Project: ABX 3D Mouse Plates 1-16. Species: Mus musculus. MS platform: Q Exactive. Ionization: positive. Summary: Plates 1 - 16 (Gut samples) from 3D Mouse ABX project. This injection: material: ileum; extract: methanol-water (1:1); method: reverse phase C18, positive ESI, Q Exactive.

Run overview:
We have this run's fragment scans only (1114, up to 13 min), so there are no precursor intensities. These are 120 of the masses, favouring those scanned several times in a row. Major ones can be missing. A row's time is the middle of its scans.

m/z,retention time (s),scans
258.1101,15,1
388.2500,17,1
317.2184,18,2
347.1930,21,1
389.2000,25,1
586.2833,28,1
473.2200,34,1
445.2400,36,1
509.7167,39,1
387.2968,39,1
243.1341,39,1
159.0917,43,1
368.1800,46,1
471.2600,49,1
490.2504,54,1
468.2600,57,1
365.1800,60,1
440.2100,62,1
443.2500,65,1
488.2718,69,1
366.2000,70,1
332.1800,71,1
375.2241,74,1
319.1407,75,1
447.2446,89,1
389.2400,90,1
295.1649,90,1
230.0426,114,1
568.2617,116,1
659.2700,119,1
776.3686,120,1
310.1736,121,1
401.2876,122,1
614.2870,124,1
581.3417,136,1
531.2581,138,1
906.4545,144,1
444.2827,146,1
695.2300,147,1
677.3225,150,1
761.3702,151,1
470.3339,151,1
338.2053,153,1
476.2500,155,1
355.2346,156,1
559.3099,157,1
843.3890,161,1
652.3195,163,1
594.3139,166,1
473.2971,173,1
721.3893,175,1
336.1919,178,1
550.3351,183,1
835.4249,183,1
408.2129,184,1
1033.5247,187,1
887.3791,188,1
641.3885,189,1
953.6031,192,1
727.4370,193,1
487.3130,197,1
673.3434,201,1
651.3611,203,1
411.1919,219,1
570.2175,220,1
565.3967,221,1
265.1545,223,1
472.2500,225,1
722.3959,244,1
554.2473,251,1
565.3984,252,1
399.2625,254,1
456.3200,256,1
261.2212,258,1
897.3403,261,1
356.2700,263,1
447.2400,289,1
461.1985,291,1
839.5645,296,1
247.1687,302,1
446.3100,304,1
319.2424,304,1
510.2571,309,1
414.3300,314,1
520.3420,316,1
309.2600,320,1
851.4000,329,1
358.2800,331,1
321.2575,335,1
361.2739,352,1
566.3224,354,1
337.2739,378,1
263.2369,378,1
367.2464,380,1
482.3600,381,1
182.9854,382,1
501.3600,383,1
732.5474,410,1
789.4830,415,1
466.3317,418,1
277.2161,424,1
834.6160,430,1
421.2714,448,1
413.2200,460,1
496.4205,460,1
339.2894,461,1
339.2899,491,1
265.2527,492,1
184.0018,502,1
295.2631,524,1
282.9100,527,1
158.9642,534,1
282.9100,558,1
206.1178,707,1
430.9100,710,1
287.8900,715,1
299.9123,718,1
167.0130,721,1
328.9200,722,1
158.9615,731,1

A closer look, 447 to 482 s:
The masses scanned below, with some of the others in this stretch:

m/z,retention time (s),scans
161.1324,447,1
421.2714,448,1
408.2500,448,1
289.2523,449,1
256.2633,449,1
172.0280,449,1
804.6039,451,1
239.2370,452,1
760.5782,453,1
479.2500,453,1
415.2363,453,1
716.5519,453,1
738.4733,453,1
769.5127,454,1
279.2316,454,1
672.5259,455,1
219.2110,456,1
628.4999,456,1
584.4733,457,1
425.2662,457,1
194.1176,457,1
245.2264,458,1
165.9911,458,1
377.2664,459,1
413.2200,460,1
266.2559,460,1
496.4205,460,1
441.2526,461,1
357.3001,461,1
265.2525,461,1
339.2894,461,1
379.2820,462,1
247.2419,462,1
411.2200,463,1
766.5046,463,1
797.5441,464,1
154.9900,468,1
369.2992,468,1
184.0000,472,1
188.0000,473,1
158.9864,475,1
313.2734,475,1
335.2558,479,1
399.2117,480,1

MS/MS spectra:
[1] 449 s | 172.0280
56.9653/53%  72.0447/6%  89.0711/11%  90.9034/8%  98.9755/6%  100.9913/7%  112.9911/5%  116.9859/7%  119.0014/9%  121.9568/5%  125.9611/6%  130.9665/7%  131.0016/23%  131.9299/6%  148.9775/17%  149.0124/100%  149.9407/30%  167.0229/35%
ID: Probably not a sample metabolite as such: calcium adduct ion, CaC6H9N2Na+. Confidence 0.75.

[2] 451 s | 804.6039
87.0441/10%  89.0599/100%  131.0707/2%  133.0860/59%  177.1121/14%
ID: By mass alone: 133.0860 C6H13O3+, 89.0599 C4H9O2+, 87.0441 C4H7O2+. No formula scored well. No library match.

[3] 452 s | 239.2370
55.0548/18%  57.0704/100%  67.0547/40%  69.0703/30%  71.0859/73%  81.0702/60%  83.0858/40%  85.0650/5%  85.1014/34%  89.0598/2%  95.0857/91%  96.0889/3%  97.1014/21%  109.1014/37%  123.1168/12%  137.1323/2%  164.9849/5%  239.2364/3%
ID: Composition C16H31O+; not identified further. Confidence 1.00.
Fragment ions:
  55.0548 C4H7+
  57.0704 C4H9+
  67.0547 C5H7+
  69.0703 C5H9+
  71.0859 C5H11+
  81.0702 C6H9+
  83.0858 C6H11+
  85.0650 C5H9O+
  85.1014 C6H13+
  95.0857 C7H11+
  97.1014 C7H13+
  109.1014 C8H13+
  123.1168 C9H15+
  239.2364 C16H31O+ precursor

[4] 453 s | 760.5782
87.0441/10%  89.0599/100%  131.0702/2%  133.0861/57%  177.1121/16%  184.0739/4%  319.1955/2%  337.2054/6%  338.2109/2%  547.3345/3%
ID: Tentatively CCCCCCCCCCCCCCOCCOCCOCCOCCOCCOCCOCCOCCOCCOCCOCCOCCO or a related isomer (C38H78O13, [M+NH4]+). Confidence 0.65. Likely class: Organooxygen compounds.
Fragment ions:
  87.0441 C4H7O2+
  89.0599 C4H9O2+
  133.0861 C6H13O3+
  177.1121 C8H17O4+

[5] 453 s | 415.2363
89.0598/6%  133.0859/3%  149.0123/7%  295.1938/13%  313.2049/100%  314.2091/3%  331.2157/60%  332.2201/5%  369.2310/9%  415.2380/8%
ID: By mass alone: 89.0598 C4H9O2+. Tentative formulas, best first: C19H35N4O4S+ 0.09. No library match.

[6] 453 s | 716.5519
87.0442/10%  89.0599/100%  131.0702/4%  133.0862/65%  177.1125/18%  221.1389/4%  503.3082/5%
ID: Likely formula C36H74O12 ([M+NH4]+, ion C36H78NO12+). Confidence 0.77.
Structure candidates for C36H74O12 [M+NH4]+, most likely first:
  CCCCCCCCCCCCCCOCCOCCOCCOCCOCCOCCOCCOCCOCCOCCOCCO, p=0.46
  not listed, p=0.54
Fragment ions:
  87.0442 C4H7O2+
  89.0599 C4H9O2+
  133.0862 C6H13O3+
  177.1125 C8H17O4+
  503.3082 C22H47O12+

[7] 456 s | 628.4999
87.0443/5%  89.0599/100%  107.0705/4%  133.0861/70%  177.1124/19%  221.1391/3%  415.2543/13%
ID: Tentatively CCCCCCCCCCCCCCOCCOCCOCCOCCOCCOCCOCCOCCOCCO or a related isomer (C32H66O10, [M+NH4]+). Confidence 0.66. Likely class: Organooxygen compounds.
Fragment ions:
  87.0443 C4H7O2+
  89.0599 C4H9O2+
  133.0861 C6H13O3+
  177.1124 C8H17O4+
  415.2543 C18H39O10+

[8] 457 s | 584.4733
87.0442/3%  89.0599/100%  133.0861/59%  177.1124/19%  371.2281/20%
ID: Tentatively CCCCCCCCCCCCCCOCCOCCOCCOCCOCCOCCOCCOCCO or a related isomer (C30H62O9, [M+NH4]+). Confidence 0.60.
Fragment ions:
  89.0599 C4H9O2+
  133.0861 C6H13O3+
  177.1124 C8H17O4+
  371.2281 C16H35O9+

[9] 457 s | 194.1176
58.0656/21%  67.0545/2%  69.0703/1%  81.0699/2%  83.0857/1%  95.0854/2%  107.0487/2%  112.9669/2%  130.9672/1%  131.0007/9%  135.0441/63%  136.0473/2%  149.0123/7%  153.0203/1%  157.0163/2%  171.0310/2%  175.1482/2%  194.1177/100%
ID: Tentatively (4-carboxyphenyl)methyl-trimethylazanium, C[N+](C)(C)Cc1ccc(C(=O)O)cc1 or a related isomer (C11H16NO2, [M]+). Confidence 0.52.
Structure candidates for C11H16NO2 [M]+, most likely first:
  (4-carboxyphenyl)methyl-trimethylazanium, C[N+](C)(C)Cc1ccc(C(=O)O)cc1, p=0.33
  (3-carboxyphenyl)methyl-trimethylazanium, C[N+](C)(C)Cc1cccc(C(=O)O)c1, p=0.06
  not listed, p=0.61
Fragment ions:
  58.0656 C3H8N+
  135.0441 C8H7O2+ (C3H9N lost)
  194.1177 C11H16NO2+ precursor

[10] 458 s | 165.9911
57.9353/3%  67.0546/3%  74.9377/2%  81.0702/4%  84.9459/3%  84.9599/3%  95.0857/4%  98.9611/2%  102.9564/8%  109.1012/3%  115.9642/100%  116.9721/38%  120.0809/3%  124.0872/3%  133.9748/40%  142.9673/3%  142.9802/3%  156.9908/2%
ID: Likely inorganic or metal-containing ion. Confidence 0.80.

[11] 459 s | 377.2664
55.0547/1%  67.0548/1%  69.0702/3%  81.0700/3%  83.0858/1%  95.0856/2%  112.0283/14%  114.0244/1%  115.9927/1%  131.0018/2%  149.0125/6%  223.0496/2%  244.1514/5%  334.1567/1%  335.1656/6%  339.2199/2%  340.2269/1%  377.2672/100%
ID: By mass alone: 95.0856 C7H11+, 83.0858 C6H11+, 81.0700 C6H9+, 69.0702 C5H9+, 67.0548 C5H7+, 55.0547 C4H7+. No formula scored well. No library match.

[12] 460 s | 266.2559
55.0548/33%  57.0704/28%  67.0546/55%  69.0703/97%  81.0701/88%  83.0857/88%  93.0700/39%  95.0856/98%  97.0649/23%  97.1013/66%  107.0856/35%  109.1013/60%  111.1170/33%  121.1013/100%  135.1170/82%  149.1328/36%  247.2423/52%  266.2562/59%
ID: Likely the lipid FA 18:1 (C18H34O2, [M+H-H2O]+). The selected precursor is its M+1 isotope peak. Confidence 0.78.

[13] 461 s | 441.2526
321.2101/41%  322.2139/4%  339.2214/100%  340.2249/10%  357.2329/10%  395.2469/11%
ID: Mass differences fit CH2O2 to 395.2469. Tentative formulas, best first: C21H37N4O4S+ 0.44; C20H43O6P2+ 0.42. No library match.

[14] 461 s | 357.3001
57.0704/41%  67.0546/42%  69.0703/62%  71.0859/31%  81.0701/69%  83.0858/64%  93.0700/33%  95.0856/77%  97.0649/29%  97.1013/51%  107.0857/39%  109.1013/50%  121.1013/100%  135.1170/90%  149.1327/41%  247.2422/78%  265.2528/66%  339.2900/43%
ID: A weak lead: MG 18:1, C21H40O4, [M+H]+. Confidence 0.51.
Fragment ions:
  57.0704 C4H9+
  67.0546 C5H7+
  69.0703 C5H9+
  71.0859 C5H11+
  81.0701 C6H9+
  83.0858 C6H11+
  93.0700 C7H9+
  95.0856 C7H11+
  97.0649 C6H9O+
  97.1013 C7H13+
  107.0857 C8H11+
  109.1013 C8H13+
  121.1013 C9H13+
  135.1170 C10H15+
  149.1327 C11H17+
  247.2422 C18H31+
  265.2528 C18H33O+ (C3H8O3 lost)
  339.2900 C21H39O3+ (H2O lost)

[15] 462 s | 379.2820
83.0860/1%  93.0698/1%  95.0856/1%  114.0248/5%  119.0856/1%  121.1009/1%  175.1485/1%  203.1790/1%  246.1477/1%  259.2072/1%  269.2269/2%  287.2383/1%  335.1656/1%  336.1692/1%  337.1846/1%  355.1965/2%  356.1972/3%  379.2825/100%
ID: Comes out with scan 14, and the two masses fit one molecule, C21H40O4, as [M+H]+ there and [M+Na]+ here. That would make the ion C21H40NaO4+.

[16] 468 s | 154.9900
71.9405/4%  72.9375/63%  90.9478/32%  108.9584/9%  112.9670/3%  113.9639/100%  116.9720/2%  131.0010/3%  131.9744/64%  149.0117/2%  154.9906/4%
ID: Likely inorganic or metal-containing ion. Confidence 0.80.

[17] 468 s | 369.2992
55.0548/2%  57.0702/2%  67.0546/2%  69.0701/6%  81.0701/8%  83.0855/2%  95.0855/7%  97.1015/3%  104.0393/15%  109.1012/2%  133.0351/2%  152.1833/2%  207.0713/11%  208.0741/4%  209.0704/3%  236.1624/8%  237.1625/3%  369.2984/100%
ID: By mass alone: 109.1012 C8H13+, 97.1015 C7H13+, 95.0855 C7H11+, 83.0855 C6H11+, 81.0701 C6H9+, 69.0701 C5H9+, 67.0546 C5H7+, 57.0702 C4H9+, 55.0548 C4H7+. No formula scored well. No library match.

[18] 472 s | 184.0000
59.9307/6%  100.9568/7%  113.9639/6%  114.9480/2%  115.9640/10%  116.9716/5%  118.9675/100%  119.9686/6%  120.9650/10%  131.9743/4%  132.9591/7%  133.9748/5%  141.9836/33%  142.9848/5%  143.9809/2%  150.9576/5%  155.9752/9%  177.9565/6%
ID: Likely inorganic or metal-containing ion. Confidence 0.80.

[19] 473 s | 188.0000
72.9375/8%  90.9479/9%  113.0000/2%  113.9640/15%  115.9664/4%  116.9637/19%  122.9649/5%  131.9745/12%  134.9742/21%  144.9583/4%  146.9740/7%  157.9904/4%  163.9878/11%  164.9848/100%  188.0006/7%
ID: Likely inorganic or metal-containing ion. Confidence 0.80.

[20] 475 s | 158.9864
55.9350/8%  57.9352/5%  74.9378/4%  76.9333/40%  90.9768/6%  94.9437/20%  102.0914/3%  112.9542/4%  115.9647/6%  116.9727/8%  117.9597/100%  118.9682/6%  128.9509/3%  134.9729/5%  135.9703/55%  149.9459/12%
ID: Likely inorganic or metal-containing ion. Confidence 0.80.

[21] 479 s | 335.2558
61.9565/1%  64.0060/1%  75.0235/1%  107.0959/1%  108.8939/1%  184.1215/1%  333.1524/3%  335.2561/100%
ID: Composition C19H36NaO3+; not identified further. Another ion of the same compound would help confirm this.

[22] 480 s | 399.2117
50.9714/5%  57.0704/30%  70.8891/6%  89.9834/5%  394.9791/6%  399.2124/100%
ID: By mass alone: 57.0704 C4H9+. Tentative formulas, best first: C31H27+ 0.20. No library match.

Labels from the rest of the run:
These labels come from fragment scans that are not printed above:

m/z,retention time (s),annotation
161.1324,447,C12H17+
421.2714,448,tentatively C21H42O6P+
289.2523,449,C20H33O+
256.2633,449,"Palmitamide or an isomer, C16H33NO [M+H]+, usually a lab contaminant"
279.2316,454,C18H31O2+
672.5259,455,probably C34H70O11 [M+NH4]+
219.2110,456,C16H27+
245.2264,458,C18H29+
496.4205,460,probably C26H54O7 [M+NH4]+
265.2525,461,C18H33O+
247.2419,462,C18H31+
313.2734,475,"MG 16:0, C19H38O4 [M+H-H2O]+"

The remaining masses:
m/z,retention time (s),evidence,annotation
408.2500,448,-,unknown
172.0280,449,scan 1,probably a calcium adduct ion
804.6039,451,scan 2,unknown
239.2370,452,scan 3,C16H31O+
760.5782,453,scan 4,"tentatively CCCCCCCCCCCCCCOCCOCCOCCOCCOCCOCCOCCOCCOCCOCCOCCOCCO or an isomer, C38H78O13 [M+NH4]+, usually a lab contaminant"
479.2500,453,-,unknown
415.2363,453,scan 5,unknown
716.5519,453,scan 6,probably C36H74O12 [M+NH4]+
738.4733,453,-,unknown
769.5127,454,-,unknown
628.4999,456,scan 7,"tentatively CCCCCCCCCCCCCCOCCOCCOCCOCCOCCOCCOCCOCCOCCO or an isomer, C32H66O10 [M+NH4]+, usually a lab contaminant"
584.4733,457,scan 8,"tentatively CCCCCCCCCCCCCCOCCOCCOCCOCCOCCOCCOCCOCCO or an isomer, C30H62O9 [M+NH4]+, usually a lab contaminant"
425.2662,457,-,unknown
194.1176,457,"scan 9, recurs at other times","tentatively (4-carboxyphenyl)methyl-trimethylazanium or an isomer, C11H16NO2 [M]+, usually a lab contaminant (perhaps background, or a peak's tail)"
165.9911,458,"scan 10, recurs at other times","probably an inorganic or metal-containing ion (perhaps background, or a peak's tail)"
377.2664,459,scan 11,unknown
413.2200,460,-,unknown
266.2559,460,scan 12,perhaps an isotope peak of C18H33O+
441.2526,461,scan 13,unknown
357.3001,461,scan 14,"tentatively MG 18:1, C21H40O4 [M+H]+"
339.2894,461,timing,probably [M+H-H2O]+ of the molecule that gives 357.3001 (tentatively MG 18:1)
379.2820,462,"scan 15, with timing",probably [M+Na]+ of the molecule that gives 357.3001 (tentatively MG 18:1)
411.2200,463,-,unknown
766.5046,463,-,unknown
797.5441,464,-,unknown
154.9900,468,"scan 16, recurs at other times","probably an inorganic or metal-containing ion (perhaps background, or a peak's tail)"
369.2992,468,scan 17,unknown
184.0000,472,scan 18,probably an inorganic or metal-containing ion
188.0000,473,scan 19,probably an inorganic or metal-containing ion
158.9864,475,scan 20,probably an inorganic or metal-containing ion
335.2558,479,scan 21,probably C19H36NaO3+
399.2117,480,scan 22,unknown

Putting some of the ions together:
- At 461 s, 3 masses probably come from one molecule, tentatively MG 18:1 (C21H40O4): 357.3001 [M+H]+, 379.2820 [M+Na]+ and 339.2894 [M+H-H2O]+.